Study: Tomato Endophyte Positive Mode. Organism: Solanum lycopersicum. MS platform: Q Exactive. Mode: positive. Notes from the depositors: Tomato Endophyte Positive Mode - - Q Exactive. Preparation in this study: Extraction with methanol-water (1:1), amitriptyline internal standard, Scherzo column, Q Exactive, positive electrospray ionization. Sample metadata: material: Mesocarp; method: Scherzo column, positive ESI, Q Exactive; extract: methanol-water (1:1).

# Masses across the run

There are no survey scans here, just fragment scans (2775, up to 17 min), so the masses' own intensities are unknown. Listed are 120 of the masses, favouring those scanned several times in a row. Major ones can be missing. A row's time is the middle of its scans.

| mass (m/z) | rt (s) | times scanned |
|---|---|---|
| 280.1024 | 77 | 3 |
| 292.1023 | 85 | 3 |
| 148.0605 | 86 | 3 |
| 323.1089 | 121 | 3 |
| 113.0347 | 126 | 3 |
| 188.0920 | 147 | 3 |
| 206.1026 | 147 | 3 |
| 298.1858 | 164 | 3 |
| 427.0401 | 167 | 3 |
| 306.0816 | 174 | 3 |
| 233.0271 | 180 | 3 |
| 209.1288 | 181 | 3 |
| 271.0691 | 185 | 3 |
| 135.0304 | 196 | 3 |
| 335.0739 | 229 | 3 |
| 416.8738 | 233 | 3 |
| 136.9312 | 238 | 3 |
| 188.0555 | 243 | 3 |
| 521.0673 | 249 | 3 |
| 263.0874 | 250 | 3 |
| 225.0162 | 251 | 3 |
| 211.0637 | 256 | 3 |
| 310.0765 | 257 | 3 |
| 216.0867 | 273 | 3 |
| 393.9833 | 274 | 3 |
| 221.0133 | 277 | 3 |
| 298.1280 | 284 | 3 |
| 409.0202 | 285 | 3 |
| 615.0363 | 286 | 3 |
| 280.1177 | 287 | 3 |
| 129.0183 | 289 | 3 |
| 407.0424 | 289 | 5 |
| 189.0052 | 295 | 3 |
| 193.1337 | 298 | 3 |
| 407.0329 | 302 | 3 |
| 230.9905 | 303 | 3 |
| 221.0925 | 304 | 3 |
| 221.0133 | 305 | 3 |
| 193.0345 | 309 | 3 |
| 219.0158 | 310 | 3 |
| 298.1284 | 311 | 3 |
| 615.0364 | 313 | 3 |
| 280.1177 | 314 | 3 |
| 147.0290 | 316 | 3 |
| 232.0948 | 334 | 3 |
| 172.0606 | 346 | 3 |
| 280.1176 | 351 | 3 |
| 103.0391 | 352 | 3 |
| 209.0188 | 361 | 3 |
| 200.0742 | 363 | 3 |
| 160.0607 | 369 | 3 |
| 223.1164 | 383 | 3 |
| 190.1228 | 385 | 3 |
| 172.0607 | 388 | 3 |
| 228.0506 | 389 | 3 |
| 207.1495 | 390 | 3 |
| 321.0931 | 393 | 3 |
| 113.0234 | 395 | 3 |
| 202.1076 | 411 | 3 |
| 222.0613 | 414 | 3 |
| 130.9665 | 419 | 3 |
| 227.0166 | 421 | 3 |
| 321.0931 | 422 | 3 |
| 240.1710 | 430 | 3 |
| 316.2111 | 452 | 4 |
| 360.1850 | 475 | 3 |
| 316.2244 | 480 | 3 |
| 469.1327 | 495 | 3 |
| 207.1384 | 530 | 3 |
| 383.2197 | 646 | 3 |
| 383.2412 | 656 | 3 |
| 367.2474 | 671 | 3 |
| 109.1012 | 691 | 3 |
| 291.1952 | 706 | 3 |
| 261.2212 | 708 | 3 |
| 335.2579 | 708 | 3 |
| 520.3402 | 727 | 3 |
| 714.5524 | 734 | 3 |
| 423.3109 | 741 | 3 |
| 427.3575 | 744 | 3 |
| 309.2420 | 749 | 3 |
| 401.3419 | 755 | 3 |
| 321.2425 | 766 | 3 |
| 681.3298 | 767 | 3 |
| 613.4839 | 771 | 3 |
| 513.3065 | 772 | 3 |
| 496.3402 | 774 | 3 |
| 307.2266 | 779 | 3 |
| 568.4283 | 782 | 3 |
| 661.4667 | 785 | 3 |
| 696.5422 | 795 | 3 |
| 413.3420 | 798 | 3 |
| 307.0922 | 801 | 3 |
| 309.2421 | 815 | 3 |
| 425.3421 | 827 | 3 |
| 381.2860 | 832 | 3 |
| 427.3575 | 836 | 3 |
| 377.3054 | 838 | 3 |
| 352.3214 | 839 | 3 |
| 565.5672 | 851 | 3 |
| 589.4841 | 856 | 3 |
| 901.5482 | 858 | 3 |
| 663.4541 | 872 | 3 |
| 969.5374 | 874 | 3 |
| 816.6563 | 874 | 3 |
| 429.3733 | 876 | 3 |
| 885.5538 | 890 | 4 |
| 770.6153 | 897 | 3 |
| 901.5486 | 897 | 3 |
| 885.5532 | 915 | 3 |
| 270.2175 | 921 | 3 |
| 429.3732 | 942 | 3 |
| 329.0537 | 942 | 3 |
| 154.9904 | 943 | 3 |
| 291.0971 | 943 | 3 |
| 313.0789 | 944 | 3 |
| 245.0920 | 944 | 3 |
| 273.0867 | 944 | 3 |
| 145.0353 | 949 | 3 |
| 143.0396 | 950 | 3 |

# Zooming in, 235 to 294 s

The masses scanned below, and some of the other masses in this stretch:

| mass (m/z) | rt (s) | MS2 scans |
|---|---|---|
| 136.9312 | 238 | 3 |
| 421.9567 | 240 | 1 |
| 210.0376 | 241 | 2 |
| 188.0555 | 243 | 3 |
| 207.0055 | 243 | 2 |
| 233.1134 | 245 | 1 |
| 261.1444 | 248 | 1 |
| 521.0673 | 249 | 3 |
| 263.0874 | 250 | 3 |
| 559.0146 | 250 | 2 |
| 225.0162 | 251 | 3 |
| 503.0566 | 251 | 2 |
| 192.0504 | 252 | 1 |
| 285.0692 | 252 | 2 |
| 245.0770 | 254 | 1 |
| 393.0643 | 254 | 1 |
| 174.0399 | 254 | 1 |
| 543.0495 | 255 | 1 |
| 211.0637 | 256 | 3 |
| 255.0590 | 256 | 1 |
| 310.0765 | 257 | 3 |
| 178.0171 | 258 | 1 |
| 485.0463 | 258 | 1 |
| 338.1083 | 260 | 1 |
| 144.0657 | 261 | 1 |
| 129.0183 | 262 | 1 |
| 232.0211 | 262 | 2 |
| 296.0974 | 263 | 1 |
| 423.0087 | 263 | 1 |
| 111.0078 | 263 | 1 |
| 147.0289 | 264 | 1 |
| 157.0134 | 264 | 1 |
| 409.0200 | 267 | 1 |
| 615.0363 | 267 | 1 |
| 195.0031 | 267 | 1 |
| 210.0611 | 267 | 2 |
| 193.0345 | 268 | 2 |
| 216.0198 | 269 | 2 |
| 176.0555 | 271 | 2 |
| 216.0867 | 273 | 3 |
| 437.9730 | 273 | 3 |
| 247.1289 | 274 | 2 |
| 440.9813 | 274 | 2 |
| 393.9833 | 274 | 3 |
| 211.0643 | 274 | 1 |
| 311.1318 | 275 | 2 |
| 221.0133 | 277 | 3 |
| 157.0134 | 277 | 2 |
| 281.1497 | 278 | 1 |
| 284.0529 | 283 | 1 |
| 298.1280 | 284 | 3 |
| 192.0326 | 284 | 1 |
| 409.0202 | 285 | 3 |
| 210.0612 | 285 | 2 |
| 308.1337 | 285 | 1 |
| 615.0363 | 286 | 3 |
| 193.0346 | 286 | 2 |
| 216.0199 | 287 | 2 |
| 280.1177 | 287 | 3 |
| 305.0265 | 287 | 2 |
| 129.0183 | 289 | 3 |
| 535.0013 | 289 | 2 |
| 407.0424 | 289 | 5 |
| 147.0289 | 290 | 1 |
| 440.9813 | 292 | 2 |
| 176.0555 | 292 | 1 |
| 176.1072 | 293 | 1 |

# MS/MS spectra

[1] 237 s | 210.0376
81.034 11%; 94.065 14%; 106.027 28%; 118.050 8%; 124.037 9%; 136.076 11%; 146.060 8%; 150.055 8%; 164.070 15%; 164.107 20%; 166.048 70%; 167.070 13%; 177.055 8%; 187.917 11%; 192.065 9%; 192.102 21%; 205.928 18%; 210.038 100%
C7H9NNaO5+; most likely C7H9NO5 as [M+Na]+. No structure assigned.

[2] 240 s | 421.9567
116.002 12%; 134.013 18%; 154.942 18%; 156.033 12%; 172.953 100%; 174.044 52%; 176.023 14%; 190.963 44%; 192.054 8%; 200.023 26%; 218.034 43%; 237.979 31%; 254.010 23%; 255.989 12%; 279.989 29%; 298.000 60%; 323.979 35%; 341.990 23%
Likely metal adduct ion. (p = 0.56)

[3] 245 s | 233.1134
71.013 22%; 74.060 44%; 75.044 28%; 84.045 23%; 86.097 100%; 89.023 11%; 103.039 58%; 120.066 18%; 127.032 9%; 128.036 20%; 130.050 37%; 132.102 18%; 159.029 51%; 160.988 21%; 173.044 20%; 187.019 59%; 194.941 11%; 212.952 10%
Tentative composition C9H17N2O5+. (p = 0.64). Likely class: Carboxylic acids and derivatives.
Annotated peaks: 173.044: C7H9O5+ (C2H8N2 lost) | 159.029: C6H7O5+ (C3H10N2 lost) | 132.102: C6H14NO2+ | 130.050: C5H8NO3+ | 120.066: C4H10NO3+ | 103.039: C4H7O3+ | 89.023: C3H5O3+ | 86.097: C5H12N+ | 84.045: C4H6NO+ | 75.044: C3H7O2+ | 74.060: C3H8NO+ | 71.013: C3H3O2+

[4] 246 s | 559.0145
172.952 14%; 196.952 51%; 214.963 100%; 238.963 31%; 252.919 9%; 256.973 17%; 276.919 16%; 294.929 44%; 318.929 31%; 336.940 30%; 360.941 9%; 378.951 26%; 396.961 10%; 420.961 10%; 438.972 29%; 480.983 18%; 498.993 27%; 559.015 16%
Likely inorganic or metal-containing ion. (p = 0.80)

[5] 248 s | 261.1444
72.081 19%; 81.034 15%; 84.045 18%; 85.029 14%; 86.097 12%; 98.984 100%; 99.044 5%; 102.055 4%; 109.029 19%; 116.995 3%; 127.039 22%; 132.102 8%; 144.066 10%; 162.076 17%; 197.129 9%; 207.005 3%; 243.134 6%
The ion is C11H21N2O5+. (p = 0.97). Likely class: Carboxylic acids and derivatives. A better scan would help confirm this.
Annotated peaks: 243.134: C11H19N2O4+ (H2O lost) | 197.129: C10H17N2O2+ (CH2O2 + H2O lost) | 162.076: C6H12NO4+ (C5H9NO lost) | 144.066: C6H10NO3+ | 132.102: C6H14NO2+ | 127.039: C6H7O3+ | 109.029: C6H5O2+ | 99.044: C5H7O2+ | 86.097: C5H12N+ | 85.029: C4H5O2+ | 84.045: C4H6NO+ | 81.034: C5H5O+ | 72.081: C4H10N+

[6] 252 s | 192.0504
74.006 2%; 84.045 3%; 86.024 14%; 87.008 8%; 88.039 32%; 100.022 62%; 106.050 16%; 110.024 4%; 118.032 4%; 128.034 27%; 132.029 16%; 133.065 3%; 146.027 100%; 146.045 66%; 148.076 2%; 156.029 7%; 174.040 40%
C6H10NO6+; most likely C6H9NO6 as [M+H]+. No structure assigned. (p = 0.92). Likely class: Carboxylic acids and derivatives.
Candidates for C6H9NO6 [M+H]+, with the chance of each: 2-amino-3-(2-carboxyacetyl)oxypropanoic acid, NC(COC(=O)CC(=O)O)C(=O)O: 19% | O=C(O)CC(=O)NC(CO)C(=O)O (in silico): 7% | something else: 74%
Annotated peaks: 174.040: C6H8NO5+ (H2O lost) | 156.029: C6H6NO4+ (2 H2O lost) | 146.045: C5H8NO4+ (CH2O2 lost) | 132.029: C4H6NO4+ (C2H4O2 lost) | 128.034: C5H6NO3+ (CH2O2 + H2O lost) | 110.024: C5H4NO2+ | 106.050: C3H8NO3+ (C3H2O3 lost) | 88.039: C3H6NO2+ | 87.008: C3H3O3+ | 86.024: C3H4NO2+

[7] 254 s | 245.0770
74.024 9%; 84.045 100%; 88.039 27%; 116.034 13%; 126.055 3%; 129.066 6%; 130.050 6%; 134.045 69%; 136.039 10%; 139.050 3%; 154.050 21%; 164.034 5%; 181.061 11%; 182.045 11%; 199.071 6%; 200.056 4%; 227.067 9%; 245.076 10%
[M+H]+ of C9H12N2O6; a weak lead is PyroGlu-Asp, O=C(O)CC(NC(=O)C1CCC(=O)N1)C(=O)O or something close to it. (p = 0.56).
Annotated peaks: 245.076: C9H13N2O6+ precursor | 227.067: C9H11N2O5+ (H2O lost) | 200.056: C8H10NO5+ (CH3NO lost) | 199.071: C8H11N2O4+ (CH2O2 lost) | 182.045: C8H8NO4+ (CH5NO2 lost) | 181.061: C8H9N2O3+ (CH2O2 + H2O lost) | 164.034: C8H6NO3+ | 154.050: C7H8NO3+ (C2H5NO3 lost) | 136.039: C7H6NO2+ | 134.045: C4H8NO4+ | 130.050: C5H8NO3+ | 129.066: C5H9N2O2+ | 116.034: C4H6NO3+ | 88.039: C3H6NO2+ | 84.045: C4H6NO+ | 74.024: C2H4NO2+

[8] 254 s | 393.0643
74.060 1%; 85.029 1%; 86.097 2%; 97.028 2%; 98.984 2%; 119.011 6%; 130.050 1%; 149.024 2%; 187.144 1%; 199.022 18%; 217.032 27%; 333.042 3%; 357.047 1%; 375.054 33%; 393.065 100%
[M+Na]+ of C12H18O13; a weak lead is Digalacturonate, O=C(O)C1OC(OC2C(C(=O)O)OC(O)C(O)C2O)C(O)C(O)C1O or something close to it. (p = 0.70).
Annotated peaks: 393.065: C12H18NaO13+ precursor | 375.054: C12H16NaO12+ (H2O lost) | 333.042: C10H14NaO11+ (C2H4O2 lost) | 217.032: C6H10NaO7+ | 199.022: C6H8NaO6+ | 149.024: C8H5O3+ | 119.011: C5H4NaO2+ | 97.028: C5H5O2+

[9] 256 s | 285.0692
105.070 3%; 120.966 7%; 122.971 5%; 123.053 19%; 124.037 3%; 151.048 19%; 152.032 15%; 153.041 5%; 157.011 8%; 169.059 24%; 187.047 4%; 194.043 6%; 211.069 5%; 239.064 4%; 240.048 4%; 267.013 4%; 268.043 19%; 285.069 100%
C9H14N2NaO7+; most likely C9H14N2O7 as [M+Na]+. No structure assigned. (p = 0.86). Likely class: Carboxylic acids and derivatives.
Candidates for C9H14N2O7 [M+Na]+, with the chance of each: NC(=O)CCC(NC(=O)CC(O)C(=O)O)C(=O)O (in silico): 22% | something else: 78%
Annotated peaks: 285.069: C9H14N2NaO7+ precursor | 268.043: C9H11NNaO7+ (NH3 lost) | 240.048: C8H11NNaO6+ (CH3NO lost) | 239.064: C8H12N2NaO5+ (CH2O2 lost) | 211.069: C7H12N2NaO4+ (C2H2O3 lost) | 194.043: C7H9NNaO4+ (C2H5NO3 lost) | 169.059: C5H10N2NaO3+ | 157.011: C4H6NaO5+ | 152.032: C5H7NNaO3+ | 151.048: C5H8N2NaO2+ | 124.037: C4H7NNaO2+ | 123.053: C4H8N2NaO+ | 105.070: C8H9+

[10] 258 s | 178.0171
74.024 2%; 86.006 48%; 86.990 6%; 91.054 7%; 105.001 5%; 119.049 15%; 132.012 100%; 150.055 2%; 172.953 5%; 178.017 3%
[M+H]+ of C5H7NO4S, probably Tidiacic, O=C(O)C1CSC(C(=O)O)N1. (p = 0.72). Likely class: Carboxylic acids and derivatives.
Candidates for C5H7NO4S [M+H]+, with the chance of each: Tidiacic, O=C(O)C1CSC(C(=O)O)N1: 72% | 2-(oxaldehydoylamino)-3-sulfanylpropanoic acid, O=CC(=O)NC(CS)C(=O)O: 4% | something else: 24%
Annotated peaks: 178.017: C5H8NO4S+ precursor | 132.012: C4H6NO2S+ (CH2O2 lost) | 105.001: C3H5O2S+ (C2H3NO2 lost) | 86.990: C3H3OS+ (C2H5NO3 lost) | 86.006: C3H4NS+ (C2H4O4 lost)

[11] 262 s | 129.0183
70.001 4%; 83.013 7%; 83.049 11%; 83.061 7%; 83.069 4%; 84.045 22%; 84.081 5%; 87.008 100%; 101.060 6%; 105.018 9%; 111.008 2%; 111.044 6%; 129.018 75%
Tentative composition C5H5O4+. (p = 0.79).
Candidates, with the chance of each: 2-methylidene-1,3-dioxane-4,6-dione, C=C1OC(=O)CC(=O)O1 as [M+H]+: 5% | Acetonedicarboxylic acid, O=C(O)CC(=O)CC(=O)O as [M+H-H2O]+: 5% | 3-acetyloxy-3-oxopropanoic acid, CC(=O)OC(=O)CC(=O)O as [M+H-H2O]+: 4% | 1,4-dioxepine-5,7-dione, O=C1CC(=O)OC=CO1 as [M+H]+: 3% | something else: 83%
Annotated peaks: 129.018: C5H5O4+ precursor | 87.008: C3H3O3+ (C2H2O lost) | 83.013: C4H3O2+ (CH2O2 lost)

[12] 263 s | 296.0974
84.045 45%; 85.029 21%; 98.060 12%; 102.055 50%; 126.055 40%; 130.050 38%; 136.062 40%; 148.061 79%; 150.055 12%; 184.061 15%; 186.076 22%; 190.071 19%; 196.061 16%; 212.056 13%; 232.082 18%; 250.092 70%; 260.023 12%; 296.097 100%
C10H18NO9+; most likely C10H17NO9 as [M+H]+. No structure assigned. (p = 0.74). Likely class: Carboxylic acids and derivatives.
Candidates for C10H17NO9 [M+H]+, with the chance of each: O=C(O)CCC(NCC(O)C(O)C(O)C(=O)O)C(=O)O (in silico): 17% | something else: 83%
Annotated peaks: 296.097: C10H18NO9+ precursor | 250.092: C9H16NO7+ (CH2O2 lost) | 232.082: C9H14NO6+ (CH2O2 + H2O lost) | 212.056: C9H10NO5+ | 196.061: C9H10NO4+ | 190.071: C7H12NO5+ | 186.076: C8H12NO4+ | 184.061: C8H10NO4+ | 150.055: C8H8NO2+ | 148.061: C5H10NO4+ | 130.050: C5H8NO3+ | 126.055: C6H8NO2+ | 102.055: C4H8NO2+ | 98.060: C5H8NO+ | 85.029: C4H5O2+ | 84.045: C4H6NO+

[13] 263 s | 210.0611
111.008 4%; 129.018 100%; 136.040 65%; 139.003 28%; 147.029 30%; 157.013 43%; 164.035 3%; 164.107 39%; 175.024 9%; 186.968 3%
[M+NH4]+ of C6H8O7, probably Citric acid, O=C(O)CC(O)(CC(=O)O)C(=O)O. (p = 0.89). Likely class: Carboxylic acids and derivatives.
Candidates for C6H8O7 [M+NH4]+, with the chance of each: Citric acid, O=C(O)CC(O)(CC(=O)O)C(=O)O: 89% | something else: 11%
Annotated peaks: 175.024: C6H7O6+ (H2O + NH3 lost) | 157.013: C6H5O5+ (2 H2O + NH3 lost) | 147.029: C5H7O5+ (CH5NO2 lost) | 129.018: C5H5O4+

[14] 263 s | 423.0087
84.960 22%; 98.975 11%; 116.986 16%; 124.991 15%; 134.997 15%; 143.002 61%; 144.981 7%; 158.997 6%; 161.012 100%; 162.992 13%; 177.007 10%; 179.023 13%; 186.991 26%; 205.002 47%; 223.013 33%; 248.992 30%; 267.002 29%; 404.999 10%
Likely metal adduct ion. (p = 0.62)

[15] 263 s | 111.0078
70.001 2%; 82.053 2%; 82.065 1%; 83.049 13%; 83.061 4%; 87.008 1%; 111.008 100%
Tentative composition C5H3O3+. Another ion of the same compound would help confirm this.

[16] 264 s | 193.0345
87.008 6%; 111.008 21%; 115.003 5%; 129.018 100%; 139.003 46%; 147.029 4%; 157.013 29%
Elutes with scan 13, and the two masses fit one molecule, C6H8O7, as [M+NH4]+ there and [M+H]+ here. [M+H]+, C6H8O7, O=C(O)C(O)(CC(=O)O)CC(=O)O, Citric acid [level 2]. Class: Organic acids and derivatives / Carboxylic acids and derivatives.
Annotated peaks: 157.013: C6H5O5+ (2 H2O lost) | 147.029: C5H7O5+ (CH2O2 lost) | 129.018: C5H5O4+ (CH2O2 + H2O lost) | 115.003: C4H3O4+ (C2H6O3 lost) | 111.008: C5H3O3+ | 87.008: C3H3O3+

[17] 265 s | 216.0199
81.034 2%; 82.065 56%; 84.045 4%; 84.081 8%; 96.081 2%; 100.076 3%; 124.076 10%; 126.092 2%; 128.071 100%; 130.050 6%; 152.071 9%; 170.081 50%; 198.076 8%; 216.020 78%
Formula: undetermined. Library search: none.

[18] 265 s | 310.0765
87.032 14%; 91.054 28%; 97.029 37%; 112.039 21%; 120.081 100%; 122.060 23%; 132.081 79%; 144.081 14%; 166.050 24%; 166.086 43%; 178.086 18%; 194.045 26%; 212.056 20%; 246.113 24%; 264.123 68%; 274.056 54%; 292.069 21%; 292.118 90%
C10H16NO10+; most likely C5H6O5 as [2M+NH4]+. No structure assigned. Another ion of the same compound would help confirm this. (p = 0.84).
Annotated peaks: 274.056: C10H12NO8+ (2 H2O lost) | 212.056: C9H10NO5+ | 194.045: C9H8NO4+ | 166.050: C8H8NO3+ | 122.060: C7H8NO+ | 120.081: C8H10N+ | 112.039: C5H6NO2+ | 97.029: C5H5O2+ | 91.054: C7H7+

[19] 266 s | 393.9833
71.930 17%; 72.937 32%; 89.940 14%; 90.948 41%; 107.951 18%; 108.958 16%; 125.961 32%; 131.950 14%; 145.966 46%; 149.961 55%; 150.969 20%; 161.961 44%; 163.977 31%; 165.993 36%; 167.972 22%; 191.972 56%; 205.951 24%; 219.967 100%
Likely inorganic or metal-containing ion. (p = 0.80)

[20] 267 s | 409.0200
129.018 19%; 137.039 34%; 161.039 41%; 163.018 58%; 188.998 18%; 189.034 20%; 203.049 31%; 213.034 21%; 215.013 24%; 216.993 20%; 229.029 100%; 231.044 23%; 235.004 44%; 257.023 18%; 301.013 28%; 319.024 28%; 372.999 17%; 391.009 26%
Likely metal adduct ion. (p = 0.76)

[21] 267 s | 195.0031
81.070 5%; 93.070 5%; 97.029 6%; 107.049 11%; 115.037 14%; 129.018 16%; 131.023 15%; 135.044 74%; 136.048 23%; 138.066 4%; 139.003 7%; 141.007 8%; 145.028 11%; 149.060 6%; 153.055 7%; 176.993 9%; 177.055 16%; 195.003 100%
The ion is C3H9NaO6P+.

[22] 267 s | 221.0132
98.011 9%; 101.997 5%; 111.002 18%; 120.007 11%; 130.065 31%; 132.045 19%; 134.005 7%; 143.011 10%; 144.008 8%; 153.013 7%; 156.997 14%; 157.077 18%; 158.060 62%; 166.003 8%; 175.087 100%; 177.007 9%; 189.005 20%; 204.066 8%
Neutral losses: CH2O2 + H2O to 156.997. Formula: undetermined. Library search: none.

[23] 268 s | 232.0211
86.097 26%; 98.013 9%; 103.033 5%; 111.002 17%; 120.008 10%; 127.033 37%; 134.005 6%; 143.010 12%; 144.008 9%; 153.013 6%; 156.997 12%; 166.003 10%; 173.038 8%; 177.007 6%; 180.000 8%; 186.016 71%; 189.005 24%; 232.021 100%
C7H10N3O2S2+; most likely C7H9N3O2S2 as [M+H]+. No structure assigned. (p = 0.85).
Annotated peaks: 232.021: C7H10N3O2S2+ precursor | 186.016: C6H8N3S2+ (CH2O2 lost) | 173.038: C6H9N2O2S+ (CHNS lost) | 127.033: C5H7N2S+ | 111.002: C4H3N2S+ | 103.033: C3H7N2S+

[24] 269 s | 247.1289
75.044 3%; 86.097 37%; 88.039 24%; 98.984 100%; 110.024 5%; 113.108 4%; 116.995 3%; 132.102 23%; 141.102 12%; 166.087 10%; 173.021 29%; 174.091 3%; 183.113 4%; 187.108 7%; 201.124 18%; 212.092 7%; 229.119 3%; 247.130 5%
[M+H]+ of C10H18N2O5; a weak lead is aspartylleucine, CC(C)CC(NC(=O)C(N)CC(=O)O)C(=O)O or something close to it. Much of the strong signal is not assigned to this ion.

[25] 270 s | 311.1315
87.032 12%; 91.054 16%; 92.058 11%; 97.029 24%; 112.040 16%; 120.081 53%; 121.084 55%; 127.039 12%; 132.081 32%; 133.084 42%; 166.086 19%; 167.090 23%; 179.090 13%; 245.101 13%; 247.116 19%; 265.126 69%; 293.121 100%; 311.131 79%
Neutral losses: H2O to 293.121, CH2O2 to 265.126, CH2O2 + H2O to 247.116, C5H8O4 to 179.090. Fragments with one fitting formula: 132.081 C9H10N+, 127.039 C6H7O3+, 120.081 C8H10N+, 112.040 C5H6NO2+, 97.029 C5H5O2+, 91.054 C7H7+. Possible markers: 120.081 (phenylalanine immonium), 91.054 (benzyl or tropylium). Formula: undetermined. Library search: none.

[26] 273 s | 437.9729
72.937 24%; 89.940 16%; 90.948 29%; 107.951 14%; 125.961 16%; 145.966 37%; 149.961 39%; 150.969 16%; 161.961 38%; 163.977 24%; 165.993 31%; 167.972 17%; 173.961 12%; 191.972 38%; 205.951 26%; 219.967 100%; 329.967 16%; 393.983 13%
Likely inorganic or metal-containing ion. (p = 0.80)

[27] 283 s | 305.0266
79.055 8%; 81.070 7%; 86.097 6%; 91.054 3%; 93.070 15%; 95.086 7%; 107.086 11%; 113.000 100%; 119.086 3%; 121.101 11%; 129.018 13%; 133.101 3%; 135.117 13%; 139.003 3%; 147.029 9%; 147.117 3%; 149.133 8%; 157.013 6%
Fragments with one fitting formula: 95.086 C7H11+, 93.070 C7H9+, 86.097 C5H12N+, 81.070 C6H9+, 79.055 C6H7+. Formula: undetermined. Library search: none.

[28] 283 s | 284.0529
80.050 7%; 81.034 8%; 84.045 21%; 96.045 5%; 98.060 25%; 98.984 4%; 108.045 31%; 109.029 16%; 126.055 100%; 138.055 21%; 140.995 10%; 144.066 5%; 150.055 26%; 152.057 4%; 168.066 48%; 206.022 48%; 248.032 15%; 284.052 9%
[M+H-H2O]+ of C8H16NO9P, probably N-Acetyl-D-Glucosamine 6-Phosphate, CC(=O)NC1C(O)OC(COP(=O)(O)O)C(O)C1O. (p = 0.77).
Candidates for C8H16NO9P [M+H-H2O]+, with the chance of each: N-Acetyl-D-Glucosamine 6-Phosphate, CC(=O)NC1C(O)OC(COP(=O)(O)O)C(O)C1O: 77% | something else: 23%
Annotated peaks: 284.052: C8H15NO8P+ precursor | 248.032: C8H11NO6P+ (2 H2O lost) | 206.022: C6H9NO5P+ (C2H6O3 lost) | 150.055: C8H8NO2+ | 144.066: C6H10NO3+ | 140.995: C2H6O5P+ | 138.055: C7H8NO2+ | 126.055: C6H8NO2+ | 109.029: C6H5O2+ | 108.045: C6H6NO+ | 98.984: H4O4P+ | 98.060: C5H8NO+ | 96.045: C5H6NO+ | 84.045: C4H6NO+ | 81.034: C5H5O+ | 80.050: C5H6N+

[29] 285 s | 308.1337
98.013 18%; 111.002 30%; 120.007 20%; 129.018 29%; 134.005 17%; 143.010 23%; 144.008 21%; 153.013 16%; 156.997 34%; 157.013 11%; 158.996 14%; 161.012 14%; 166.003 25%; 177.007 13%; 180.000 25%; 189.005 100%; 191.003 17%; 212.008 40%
The ion is C12H22NO8+. A better scan would help confirm this. Much of the strong signal is not assigned to this ion.

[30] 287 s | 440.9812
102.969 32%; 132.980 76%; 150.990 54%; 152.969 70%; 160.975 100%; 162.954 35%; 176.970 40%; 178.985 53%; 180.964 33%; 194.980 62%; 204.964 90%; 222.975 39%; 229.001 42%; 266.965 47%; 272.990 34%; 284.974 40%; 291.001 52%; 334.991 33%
Likely inorganic or metal-containing ion. (p = 0.80)

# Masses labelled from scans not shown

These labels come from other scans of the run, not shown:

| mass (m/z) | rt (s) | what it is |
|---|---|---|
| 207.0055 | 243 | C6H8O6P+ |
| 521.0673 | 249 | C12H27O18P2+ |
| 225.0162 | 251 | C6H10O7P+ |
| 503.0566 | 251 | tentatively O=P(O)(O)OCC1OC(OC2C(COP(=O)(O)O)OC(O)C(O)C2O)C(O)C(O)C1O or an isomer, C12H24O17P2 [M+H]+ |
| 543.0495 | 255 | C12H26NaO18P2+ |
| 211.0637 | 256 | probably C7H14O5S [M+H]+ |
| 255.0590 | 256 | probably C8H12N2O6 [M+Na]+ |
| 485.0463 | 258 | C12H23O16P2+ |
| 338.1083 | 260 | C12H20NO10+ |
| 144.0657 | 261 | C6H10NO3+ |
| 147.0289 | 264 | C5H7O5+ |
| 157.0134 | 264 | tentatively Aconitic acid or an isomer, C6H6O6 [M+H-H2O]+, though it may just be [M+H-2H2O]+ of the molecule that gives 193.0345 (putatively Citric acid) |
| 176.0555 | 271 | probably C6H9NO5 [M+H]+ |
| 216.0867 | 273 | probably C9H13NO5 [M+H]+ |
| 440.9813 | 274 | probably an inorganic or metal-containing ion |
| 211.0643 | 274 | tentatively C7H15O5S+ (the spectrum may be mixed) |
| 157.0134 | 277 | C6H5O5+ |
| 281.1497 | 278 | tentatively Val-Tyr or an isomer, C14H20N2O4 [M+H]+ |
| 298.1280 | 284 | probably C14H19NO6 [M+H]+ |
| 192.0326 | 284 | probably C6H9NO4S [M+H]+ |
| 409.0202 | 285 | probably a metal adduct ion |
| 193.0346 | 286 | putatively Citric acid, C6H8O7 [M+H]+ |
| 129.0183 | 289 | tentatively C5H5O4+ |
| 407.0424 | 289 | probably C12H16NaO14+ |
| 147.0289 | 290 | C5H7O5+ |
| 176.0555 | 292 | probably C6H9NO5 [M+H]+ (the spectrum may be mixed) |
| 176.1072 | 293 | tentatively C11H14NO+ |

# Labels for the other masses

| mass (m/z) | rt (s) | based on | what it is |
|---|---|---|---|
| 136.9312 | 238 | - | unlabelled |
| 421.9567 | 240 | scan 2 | probably a metal adduct ion |
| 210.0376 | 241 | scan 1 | probably C7H9NO5 [M+Na]+ |
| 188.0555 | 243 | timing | probably [M+H]+ of the molecule that gives 210.0376 (C7H9NO5) |
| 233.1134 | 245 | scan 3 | tentatively C9H17N2O5+ |
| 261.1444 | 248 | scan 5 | probably C11H21N2O5+ |
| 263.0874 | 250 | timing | probably [M+H]+ of the molecule that gives 285.0692 (C9H14N2O7) |
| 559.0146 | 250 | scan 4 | probably an inorganic or metal-containing ion |
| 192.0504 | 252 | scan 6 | probably C6H9NO6 [M+H]+ |
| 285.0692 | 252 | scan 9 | probably C9H14N2O7 [M+Na]+ |
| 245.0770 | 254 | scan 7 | tentatively PyroGlu-Asp or an isomer, C9H12N2O6 [M+H]+ |
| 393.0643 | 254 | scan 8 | tentatively Digalacturonate or an isomer, C12H18O13 [M+Na]+ |
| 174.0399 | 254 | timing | probably [M+H-H2O]+ of the molecule that gives 192.0504 (C6H9NO6) |
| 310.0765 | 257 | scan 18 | probably C5H6O5 [2M+NH4]+ |
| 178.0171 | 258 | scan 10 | likely Tidiacic, C5H7NO4S [M+H]+ |
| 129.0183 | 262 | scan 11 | tentatively C5H5O4+ |
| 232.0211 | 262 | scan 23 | probably C7H9N3O2S2 [M+H]+ |
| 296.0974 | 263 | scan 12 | probably C10H17NO9 [M+H]+ |
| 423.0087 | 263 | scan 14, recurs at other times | probably a metal adduct ion (perhaps background, or a peak's tail) |
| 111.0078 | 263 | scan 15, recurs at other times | tentatively C5H3O3+ (perhaps background, or a peak's tail) |
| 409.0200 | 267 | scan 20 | probably a metal adduct ion |
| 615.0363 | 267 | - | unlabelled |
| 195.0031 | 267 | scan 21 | probably C3H9NaO6P+ |
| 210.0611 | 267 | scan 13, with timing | probably [M+NH4]+ of the molecule that gives 193.0345 (putatively Citric acid) |
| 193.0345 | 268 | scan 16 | putatively Citric acid, C6H8O7 [M+H]+ |
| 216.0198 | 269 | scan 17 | unlabelled |
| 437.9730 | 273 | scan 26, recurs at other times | probably an inorganic or metal-containing ion (perhaps background, or a peak's tail) |
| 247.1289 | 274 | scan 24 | tentatively aspartylleucine or an isomer, C10H18N2O5 [M+H]+ (the spectrum may be mixed) |
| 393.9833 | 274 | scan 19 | probably an inorganic or metal-containing ion |
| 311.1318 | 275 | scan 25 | unlabelled |
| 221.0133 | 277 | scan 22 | unlabelled |
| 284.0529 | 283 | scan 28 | likely N-Acetyl-D-Glucosamine 6-Phosphate, C8H16NO9P [M+H-H2O]+ |
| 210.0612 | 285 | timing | probably [M+NH4]+ of the molecule that gives 193.0346 (putatively Citric acid) |
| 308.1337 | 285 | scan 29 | probably C12H22NO8+ (the spectrum may be mixed) |
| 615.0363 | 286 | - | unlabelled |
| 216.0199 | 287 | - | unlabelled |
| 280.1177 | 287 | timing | probably [M+H-H2O]+ of the molecule that gives 298.1280 (C14H19NO6) |
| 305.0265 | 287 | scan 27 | unlabelled |
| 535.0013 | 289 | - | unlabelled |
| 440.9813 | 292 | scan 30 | probably an inorganic or metal-containing ion |

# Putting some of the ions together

- At 241 s, 2 masses probably come from one molecule, C7H9NO5: 210.0376 [M+Na]+ and 188.0555 [M+H]+.
- At 252 s, 2 masses probably come from one molecule, C6H9NO6: 192.0504 [M+H]+ and 174.0399 [M+H-H2O]+.
- At 252 s, 2 masses probably come from one molecule, C9H14N2O7: 285.0692 [M+Na]+ and 263.0874 [M+H]+.
- At 268 s, 2 masses probably come from one molecule, putatively Citric acid (C6H8O7): 193.0345 [M+H]+ and 210.0611 [M+NH4]+.
- At 284 s, 2 masses probably come from one molecule, C14H19NO6: 298.1280 [M+H]+ and 280.1177 [M+H-H2O]+.
- At 286 s, 2 masses probably come from one molecule, putatively Citric acid (C6H8O7): 193.0346 [M+H]+ and 210.0612 [M+NH4]+.